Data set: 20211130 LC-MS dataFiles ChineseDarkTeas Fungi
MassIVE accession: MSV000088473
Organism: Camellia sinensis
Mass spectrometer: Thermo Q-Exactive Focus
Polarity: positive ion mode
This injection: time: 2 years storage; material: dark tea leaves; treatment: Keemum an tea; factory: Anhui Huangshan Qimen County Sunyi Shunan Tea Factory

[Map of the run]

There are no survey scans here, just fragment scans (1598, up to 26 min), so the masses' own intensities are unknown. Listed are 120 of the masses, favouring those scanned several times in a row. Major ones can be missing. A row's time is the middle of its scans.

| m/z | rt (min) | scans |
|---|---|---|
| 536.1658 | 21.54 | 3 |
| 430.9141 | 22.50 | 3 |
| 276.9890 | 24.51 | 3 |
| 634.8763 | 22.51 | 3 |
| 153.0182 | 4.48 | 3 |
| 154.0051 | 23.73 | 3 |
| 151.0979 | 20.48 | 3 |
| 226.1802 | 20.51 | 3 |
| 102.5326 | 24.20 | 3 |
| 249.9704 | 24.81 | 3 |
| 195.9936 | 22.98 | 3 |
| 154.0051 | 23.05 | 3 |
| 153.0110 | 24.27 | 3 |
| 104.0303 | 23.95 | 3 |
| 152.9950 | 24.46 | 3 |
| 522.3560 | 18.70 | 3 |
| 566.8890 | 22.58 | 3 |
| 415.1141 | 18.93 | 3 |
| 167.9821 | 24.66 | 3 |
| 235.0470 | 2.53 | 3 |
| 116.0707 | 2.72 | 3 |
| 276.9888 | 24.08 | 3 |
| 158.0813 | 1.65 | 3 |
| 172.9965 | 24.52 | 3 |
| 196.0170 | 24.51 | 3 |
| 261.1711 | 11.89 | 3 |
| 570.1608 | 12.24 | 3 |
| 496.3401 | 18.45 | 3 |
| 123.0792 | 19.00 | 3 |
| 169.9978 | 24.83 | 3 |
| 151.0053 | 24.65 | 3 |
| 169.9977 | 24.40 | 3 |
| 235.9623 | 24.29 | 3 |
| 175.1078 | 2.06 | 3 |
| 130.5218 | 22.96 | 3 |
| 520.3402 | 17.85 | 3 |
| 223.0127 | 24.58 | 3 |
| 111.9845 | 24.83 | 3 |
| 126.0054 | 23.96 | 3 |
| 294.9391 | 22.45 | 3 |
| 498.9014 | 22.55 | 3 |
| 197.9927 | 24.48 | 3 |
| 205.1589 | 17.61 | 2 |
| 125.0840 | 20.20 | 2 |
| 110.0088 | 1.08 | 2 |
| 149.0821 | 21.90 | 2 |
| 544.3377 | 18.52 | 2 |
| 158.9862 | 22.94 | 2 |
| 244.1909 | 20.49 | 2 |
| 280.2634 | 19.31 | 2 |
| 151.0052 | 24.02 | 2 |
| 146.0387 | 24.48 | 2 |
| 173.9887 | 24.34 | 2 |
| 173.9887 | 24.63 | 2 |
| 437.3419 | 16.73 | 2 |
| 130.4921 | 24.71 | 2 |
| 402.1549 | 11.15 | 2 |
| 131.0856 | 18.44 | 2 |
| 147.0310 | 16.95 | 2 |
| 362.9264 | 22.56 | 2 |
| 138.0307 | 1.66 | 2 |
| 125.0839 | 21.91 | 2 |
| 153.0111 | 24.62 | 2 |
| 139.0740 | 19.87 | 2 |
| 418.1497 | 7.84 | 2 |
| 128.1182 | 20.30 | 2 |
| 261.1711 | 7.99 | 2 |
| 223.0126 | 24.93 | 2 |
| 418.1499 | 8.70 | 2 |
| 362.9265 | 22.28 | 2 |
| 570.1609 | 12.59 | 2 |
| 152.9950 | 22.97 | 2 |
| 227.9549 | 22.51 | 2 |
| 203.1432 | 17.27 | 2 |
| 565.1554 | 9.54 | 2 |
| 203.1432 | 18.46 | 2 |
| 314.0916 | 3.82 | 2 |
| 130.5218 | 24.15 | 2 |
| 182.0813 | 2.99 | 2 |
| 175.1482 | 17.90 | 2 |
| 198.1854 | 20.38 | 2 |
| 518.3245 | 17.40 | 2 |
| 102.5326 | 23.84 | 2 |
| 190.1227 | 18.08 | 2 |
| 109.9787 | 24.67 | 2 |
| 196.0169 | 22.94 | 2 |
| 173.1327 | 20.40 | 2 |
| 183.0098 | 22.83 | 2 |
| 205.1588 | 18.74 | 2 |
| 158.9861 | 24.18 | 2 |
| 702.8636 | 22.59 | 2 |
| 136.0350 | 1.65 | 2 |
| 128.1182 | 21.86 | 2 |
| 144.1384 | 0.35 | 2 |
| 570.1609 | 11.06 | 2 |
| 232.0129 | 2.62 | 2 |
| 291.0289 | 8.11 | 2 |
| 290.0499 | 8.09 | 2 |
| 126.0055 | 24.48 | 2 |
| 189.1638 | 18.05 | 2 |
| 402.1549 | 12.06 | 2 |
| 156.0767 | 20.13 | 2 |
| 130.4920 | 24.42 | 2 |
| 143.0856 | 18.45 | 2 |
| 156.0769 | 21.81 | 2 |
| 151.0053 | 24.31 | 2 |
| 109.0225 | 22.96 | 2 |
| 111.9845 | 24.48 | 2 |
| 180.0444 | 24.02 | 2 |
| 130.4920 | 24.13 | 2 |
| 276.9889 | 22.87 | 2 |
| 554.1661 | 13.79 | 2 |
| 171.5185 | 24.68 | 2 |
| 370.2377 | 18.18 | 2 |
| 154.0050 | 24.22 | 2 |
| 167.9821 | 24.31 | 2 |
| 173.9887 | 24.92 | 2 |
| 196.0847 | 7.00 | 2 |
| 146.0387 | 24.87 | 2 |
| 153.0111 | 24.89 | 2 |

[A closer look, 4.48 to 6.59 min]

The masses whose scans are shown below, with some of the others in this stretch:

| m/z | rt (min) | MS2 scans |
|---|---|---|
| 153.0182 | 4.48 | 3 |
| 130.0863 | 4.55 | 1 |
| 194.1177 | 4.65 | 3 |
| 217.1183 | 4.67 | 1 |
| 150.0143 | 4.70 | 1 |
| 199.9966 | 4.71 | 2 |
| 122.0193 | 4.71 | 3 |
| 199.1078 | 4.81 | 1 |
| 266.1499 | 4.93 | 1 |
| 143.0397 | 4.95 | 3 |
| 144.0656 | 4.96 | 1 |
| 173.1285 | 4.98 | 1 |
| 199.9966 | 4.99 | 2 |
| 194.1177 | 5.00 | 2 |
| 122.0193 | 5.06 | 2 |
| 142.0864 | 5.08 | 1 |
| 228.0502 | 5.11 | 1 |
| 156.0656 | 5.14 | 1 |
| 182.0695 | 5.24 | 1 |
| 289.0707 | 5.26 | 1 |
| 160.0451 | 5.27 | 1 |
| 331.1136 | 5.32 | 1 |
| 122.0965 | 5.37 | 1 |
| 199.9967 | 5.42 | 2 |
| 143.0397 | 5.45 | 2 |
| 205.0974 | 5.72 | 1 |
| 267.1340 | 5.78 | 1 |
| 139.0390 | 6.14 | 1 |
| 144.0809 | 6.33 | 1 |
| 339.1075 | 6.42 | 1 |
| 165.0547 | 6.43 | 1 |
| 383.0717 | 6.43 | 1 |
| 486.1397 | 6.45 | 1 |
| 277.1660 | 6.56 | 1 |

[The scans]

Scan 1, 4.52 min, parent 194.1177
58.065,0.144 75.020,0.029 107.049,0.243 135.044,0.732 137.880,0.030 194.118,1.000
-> Likely formula C11H16NO2 ([M]+, ion C11H16NO2+). (p = 0.87).
Chance of each structure for C11H16NO2 [M]+: (4-carboxyphenyl)methyl-trimethylazanium, C[N+](C)(C)Cc1ccc(C(=O)O)cc1 0.52; (3-carboxyphenyl)methyl-trimethylazanium, C[N+](C)(C)Cc1cccc(C(=O)O)c1 0.06; none of these 0.42
Annotated peaks: 194.118 C11H16NO2+ precursor; 135.044 C8H7O2+ (C3H9N lost); 107.049 C7H7O+ (C4H9NO lost); 58.065 C3H8N+ (C8H8O2 lost)

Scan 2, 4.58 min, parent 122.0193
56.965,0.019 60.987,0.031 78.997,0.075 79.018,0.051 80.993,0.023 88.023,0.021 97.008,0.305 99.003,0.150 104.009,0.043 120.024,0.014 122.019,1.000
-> Neutral losses: H2O to 104.009.

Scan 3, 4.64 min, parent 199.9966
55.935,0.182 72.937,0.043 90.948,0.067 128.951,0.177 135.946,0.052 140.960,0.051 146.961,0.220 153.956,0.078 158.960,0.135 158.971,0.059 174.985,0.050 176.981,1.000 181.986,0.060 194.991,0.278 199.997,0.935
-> Likely inorganic or metal-containing ion. (p = 0.80)

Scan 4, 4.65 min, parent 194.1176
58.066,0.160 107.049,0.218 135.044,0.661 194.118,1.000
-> Likely formula C11H16NO2 ([M]+, ion C11H16NO2+). (p = 0.88).
Chance of each structure for C11H16NO2 [M]+: (4-carboxyphenyl)methyl-trimethylazanium, C[N+](C)(C)Cc1ccc(C(=O)O)cc1 0.52; (3-carboxyphenyl)methyl-trimethylazanium, C[N+](C)(C)Cc1cccc(C(=O)O)c1 0.06; none of these 0.42
Annotated peaks: 194.118 C11H16NO2+ precursor; 135.044 C8H7O2+ (C3H9N lost); 107.049 C7H7O+ (C4H9NO lost); 58.066 C3H8N+ (C8H8O2 lost)

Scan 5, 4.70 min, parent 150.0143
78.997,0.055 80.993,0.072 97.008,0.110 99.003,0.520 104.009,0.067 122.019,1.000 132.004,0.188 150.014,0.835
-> Neutral losses: H2O to 132.004, CO to 122.019.

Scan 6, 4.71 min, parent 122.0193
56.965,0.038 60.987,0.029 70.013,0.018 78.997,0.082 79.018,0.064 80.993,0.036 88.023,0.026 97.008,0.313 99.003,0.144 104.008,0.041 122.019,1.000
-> Neutral losses: H2O to 104.008.

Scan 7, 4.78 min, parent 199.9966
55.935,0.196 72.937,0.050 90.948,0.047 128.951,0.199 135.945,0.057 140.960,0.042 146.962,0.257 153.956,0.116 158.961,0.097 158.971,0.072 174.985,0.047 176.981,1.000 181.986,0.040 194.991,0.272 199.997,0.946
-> Likely inorganic or metal-containing ion. (p = 0.80)

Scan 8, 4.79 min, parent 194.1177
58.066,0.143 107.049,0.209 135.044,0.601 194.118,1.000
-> Likely formula C11H16NO2 ([M]+, ion C11H16NO2+). (p = 0.88).
Chance of each structure for C11H16NO2 [M]+: (4-carboxyphenyl)methyl-trimethylazanium, C[N+](C)(C)Cc1ccc(C(=O)O)cc1 0.52; (3-carboxyphenyl)methyl-trimethylazanium, C[N+](C)(C)Cc1cccc(C(=O)O)c1 0.06; none of these 0.42
Annotated peaks: 194.118 C11H16NO2+ precursor; 135.044 C8H7O2+ (C3H9N lost); 107.049 C7H7O+ (C4H9NO lost); 58.066 C3H8N+ (C8H8O2 lost)

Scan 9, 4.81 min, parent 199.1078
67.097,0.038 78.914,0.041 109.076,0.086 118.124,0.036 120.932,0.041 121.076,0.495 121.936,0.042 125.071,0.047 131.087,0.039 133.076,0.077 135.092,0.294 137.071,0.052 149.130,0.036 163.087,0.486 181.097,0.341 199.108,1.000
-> Likely formula C9H14N2O3 ([M+H]+, ion C9H15N2O3+). (p = 0.97).
Chance of each structure for C9H14N2O3 [M+H]+: 2-Methyl-3-(2',3',4'-trihydroxybutyl)pyrazine, Cc1nccnc1CC(O)C(O)CO 0.26; 4-(6-methylpyrazin-2-yl)butane-1,2,3-triol, Cc1cncc(CC(O)C(O)CO)n1 0.22; none of these 0.52
Annotated peaks: 199.108 C9H15N2O3+ precursor; 181.097 C9H13N2O2+ (H2O lost); 163.087 C9H11N2O+ (2 H2O lost); 137.071 C7H9N2O+ (C2H6O2 lost); 135.092 C8H11N2+ (CH2O2 + H2O lost); 133.076 C8H9N2+; 125.071 C6H9N2O+ (C3H6O2 lost); 121.076 C7H9N2+ (C2H6O3 lost); 109.076 C6H9N2+ (C3H6O3 lost)

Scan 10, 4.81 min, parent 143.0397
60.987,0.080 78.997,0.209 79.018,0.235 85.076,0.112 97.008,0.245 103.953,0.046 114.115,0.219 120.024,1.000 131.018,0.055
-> Unknown.

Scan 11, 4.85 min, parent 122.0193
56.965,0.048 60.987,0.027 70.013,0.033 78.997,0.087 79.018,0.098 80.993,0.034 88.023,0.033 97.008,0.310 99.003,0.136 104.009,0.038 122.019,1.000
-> Neutral losses: H2O to 104.009.

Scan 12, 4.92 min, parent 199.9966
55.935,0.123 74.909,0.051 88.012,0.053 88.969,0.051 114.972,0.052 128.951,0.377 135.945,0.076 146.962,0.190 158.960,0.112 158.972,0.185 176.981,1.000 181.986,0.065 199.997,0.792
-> Likely inorganic or metal-containing ion. (p = 0.80)

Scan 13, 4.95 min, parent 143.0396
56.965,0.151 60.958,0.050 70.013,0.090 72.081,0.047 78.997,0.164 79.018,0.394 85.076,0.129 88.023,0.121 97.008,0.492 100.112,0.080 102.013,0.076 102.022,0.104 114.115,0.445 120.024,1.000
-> No confident match or formula.

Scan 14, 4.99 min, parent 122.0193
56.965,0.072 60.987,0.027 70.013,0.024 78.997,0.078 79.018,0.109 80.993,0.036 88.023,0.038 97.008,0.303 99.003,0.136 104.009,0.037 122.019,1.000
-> Neutral losses: H2O to 104.009.

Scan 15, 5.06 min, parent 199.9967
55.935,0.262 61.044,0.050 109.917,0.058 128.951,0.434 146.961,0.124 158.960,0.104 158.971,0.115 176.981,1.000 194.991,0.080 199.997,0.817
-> Likely inorganic or metal-containing ion. (p = 0.80)

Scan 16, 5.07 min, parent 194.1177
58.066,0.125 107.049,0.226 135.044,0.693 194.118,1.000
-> Likely formula C11H16NO2 ([M]+, ion C11H16NO2+). (p = 0.88).
Chance of each structure for C11H16NO2 [M]+: (4-carboxyphenyl)methyl-trimethylazanium, C[N+](C)(C)Cc1ccc(C(=O)O)cc1 0.52; (3-carboxyphenyl)methyl-trimethylazanium, C[N+](C)(C)Cc1cccc(C(=O)O)c1 0.06; none of these 0.42
Annotated peaks: 194.118 C11H16NO2+ precursor; 135.044 C8H7O2+ (C3H9N lost); 107.049 C7H7O+ (C4H9NO lost); 58.066 C3H8N+ (C8H8O2 lost)

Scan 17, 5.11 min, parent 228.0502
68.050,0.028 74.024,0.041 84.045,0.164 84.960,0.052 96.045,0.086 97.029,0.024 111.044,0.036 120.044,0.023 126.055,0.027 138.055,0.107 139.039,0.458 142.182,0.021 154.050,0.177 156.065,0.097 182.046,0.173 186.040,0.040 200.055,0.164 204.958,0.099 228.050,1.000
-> Ion formula C9H10NO6+; adduct and structure open. (p = 0.99).
Annotated peaks: 228.050 C9H10NO6+ precursor; 200.055 C8H10NO5+ (CO lost); 186.040 C7H8NO5+ (C2H2O lost); 182.046 C8H8NO4+ (CH2O2 lost); 156.065 C7H10NO3+ (C2O3 lost); 154.050 C7H8NO3+ (C2H2O3 lost); 139.039 C7H7O3+ (C2H3NO3 lost); 138.055 C7H8NO2+ (C2H2O4 lost); 126.055 C6H8NO2+ (C3H2O4 lost); 120.044 C7H6NO+ (C2H4O5 lost); 111.044 C6H7O2+ (C3H3NO4 lost); 97.029 C5H5O2+ (C4H5NO4 lost); 96.045 C5H6NO+ (C4H4O5 lost); 84.045 C4H6NO+ (C5H4O5 lost); 74.024 C2H4NO2+ (C7H6O4 lost); 68.050 C4H6N+ (C5H4O6 lost)

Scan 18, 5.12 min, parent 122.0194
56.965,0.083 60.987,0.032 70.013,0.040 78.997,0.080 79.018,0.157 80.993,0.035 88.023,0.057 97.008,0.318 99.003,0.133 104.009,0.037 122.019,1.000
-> Neutral losses: H2O to 104.009.

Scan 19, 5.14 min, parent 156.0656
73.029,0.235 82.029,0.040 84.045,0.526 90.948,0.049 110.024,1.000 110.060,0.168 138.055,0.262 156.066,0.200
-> Ion formula C7H10NO3+; adduct and structure open. (p = 0.99).
Annotated peaks: 156.066 C7H10NO3+ precursor; 138.055 C7H8NO2+ (H2O lost); 110.060 C6H8NO+ (CH2O2 lost); 110.024 C5H4NO2+ (C2H6O lost); 84.045 C4H6NO+ (C3H4O2 lost); 82.029 C4H4NO+ (C3H6O2 lost); 73.029 C3H5O2+ (C4H5NO lost)

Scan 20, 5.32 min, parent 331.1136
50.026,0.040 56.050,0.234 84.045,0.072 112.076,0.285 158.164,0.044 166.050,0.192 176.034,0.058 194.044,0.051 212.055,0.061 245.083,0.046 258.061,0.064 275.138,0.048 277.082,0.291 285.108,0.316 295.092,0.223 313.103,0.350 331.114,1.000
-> Ion C13H19N2O8+; neutral C13H18N2O8, RDBE 6; structure open.
Annotated peaks: 331.114 C13H19N2O8+ precursor; 313.103 C13H17N2O7+ (H2O lost); 285.108 C12H17N2O6+ (CH2O2 lost); 277.082 C13H13N2O5+ (3 H2O lost); 258.061 C10H12NO7+ (C3H7NO lost); 212.055 C9H10NO5+ (C4H9NO3 lost); 194.044 C9H8NO4+ (C4H11NO4 lost); 176.034 C9H6NO3+; 166.050 C8H8NO3+ (C5H11NO5 lost); 112.076 C6H10NO+; 84.045 C4H6NO+; 56.050 C3H6N+

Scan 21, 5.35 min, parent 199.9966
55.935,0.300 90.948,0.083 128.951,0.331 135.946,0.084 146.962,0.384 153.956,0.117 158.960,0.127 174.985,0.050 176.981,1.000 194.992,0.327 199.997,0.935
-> Likely inorganic or metal-containing ion. (p = 0.80)

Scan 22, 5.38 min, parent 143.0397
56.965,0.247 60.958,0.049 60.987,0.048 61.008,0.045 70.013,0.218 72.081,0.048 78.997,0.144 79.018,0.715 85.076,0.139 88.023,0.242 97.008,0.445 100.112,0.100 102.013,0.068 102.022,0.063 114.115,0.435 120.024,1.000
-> Not annotated.

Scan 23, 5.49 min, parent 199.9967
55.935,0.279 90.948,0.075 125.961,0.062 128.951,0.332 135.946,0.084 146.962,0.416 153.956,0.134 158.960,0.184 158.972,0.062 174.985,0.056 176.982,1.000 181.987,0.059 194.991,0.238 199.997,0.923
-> Likely inorganic or metal-containing ion. (p = 0.80)

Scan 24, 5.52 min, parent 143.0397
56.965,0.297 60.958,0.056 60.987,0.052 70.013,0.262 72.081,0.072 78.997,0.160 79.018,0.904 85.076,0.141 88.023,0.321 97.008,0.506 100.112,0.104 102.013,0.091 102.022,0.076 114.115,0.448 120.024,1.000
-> Unassigned.

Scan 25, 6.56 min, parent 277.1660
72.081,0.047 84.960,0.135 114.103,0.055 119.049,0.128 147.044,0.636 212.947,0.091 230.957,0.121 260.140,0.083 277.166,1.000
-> [M+H]+ of C14H20N4O2. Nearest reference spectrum Coumaroyl agmatine, NC(N)=NCCCCNC(=O)C=Cc1ccc(O)cc1; the fit is partial, so an isomer is as likely. Compound class: Phenylpropanoids and polyketides > Cinnamic acids and derivatives.
Annotated peaks: 277.166 C14H21N4O2+ precursor; 260.140 C14H18N3O2+ (NH3 lost); 147.044 C9H7O2+ (C5H14N4 lost); 119.049 C8H7O+ (C6H14N4O lost); 114.103 C5H12N3+ (C9H9NO2 lost); 72.081 C4H10N+

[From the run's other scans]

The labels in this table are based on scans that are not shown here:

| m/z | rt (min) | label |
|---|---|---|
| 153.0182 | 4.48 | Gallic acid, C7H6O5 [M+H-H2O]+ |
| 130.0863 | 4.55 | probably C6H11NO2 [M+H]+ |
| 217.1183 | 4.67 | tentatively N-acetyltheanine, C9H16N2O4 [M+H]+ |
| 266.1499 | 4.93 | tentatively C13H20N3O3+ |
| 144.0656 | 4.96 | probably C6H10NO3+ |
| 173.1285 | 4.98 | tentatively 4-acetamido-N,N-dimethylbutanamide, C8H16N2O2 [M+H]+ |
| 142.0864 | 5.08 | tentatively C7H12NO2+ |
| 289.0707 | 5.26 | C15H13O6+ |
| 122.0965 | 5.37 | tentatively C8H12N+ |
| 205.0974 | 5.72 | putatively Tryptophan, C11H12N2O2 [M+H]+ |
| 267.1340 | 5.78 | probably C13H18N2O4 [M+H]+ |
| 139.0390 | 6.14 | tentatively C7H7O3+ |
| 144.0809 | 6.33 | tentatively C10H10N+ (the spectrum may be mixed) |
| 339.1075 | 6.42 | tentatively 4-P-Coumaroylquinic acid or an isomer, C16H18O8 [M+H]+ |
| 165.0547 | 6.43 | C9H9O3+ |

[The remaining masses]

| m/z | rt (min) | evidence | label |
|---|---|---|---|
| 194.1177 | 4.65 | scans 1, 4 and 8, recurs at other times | probably C11H16NO2 [M]+ (perhaps background, or a peak's tail) |
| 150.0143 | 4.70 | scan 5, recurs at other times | no label (perhaps background, or a peak's tail) |
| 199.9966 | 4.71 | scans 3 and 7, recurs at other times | probably an inorganic or metal-containing ion (perhaps background, or a peak's tail) |
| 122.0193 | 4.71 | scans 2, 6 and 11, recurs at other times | no label (perhaps background, or a peak's tail) |
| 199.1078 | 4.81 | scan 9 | probably C9H14N2O3 [M+H]+ |
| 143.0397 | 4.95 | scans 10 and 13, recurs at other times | no label (perhaps background, or a peak's tail) |
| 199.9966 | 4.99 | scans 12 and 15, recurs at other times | probably an inorganic or metal-containing ion (perhaps background, or a peak's tail) |
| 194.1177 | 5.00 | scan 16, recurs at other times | probably C11H16NO2 [M]+ (perhaps background, or a peak's tail) |
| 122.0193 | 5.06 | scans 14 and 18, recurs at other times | no label (perhaps background, or a peak's tail) |
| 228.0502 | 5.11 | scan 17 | C9H10NO6+ |
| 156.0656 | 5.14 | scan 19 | C7H10NO3+ |
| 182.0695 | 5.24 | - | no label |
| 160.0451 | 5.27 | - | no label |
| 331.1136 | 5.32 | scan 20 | C13H19N2O8+ |
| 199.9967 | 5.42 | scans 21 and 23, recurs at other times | probably an inorganic or metal-containing ion (perhaps background, or a peak's tail) |
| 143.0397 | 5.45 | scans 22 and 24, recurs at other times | no label (perhaps background, or a peak's tail) |
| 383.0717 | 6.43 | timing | probably [M+2Na-H]+ of the molecule that gives 339.1075 (tentatively 4-P-Coumaroylquinic acid or an isomer) |
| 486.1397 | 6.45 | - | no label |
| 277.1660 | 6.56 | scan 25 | tentatively Coumaroyl agmatine or an isomer, C14H20N4O2 [M+H]+ |

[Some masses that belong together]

- At 6.42 min, 2 masses probably come from one molecule, tentatively 4-P-Coumaroylquinic acid or an isomer (C16H18O8): 339.1075 [M+H]+ and 383.0717 [M+2Na-H]+.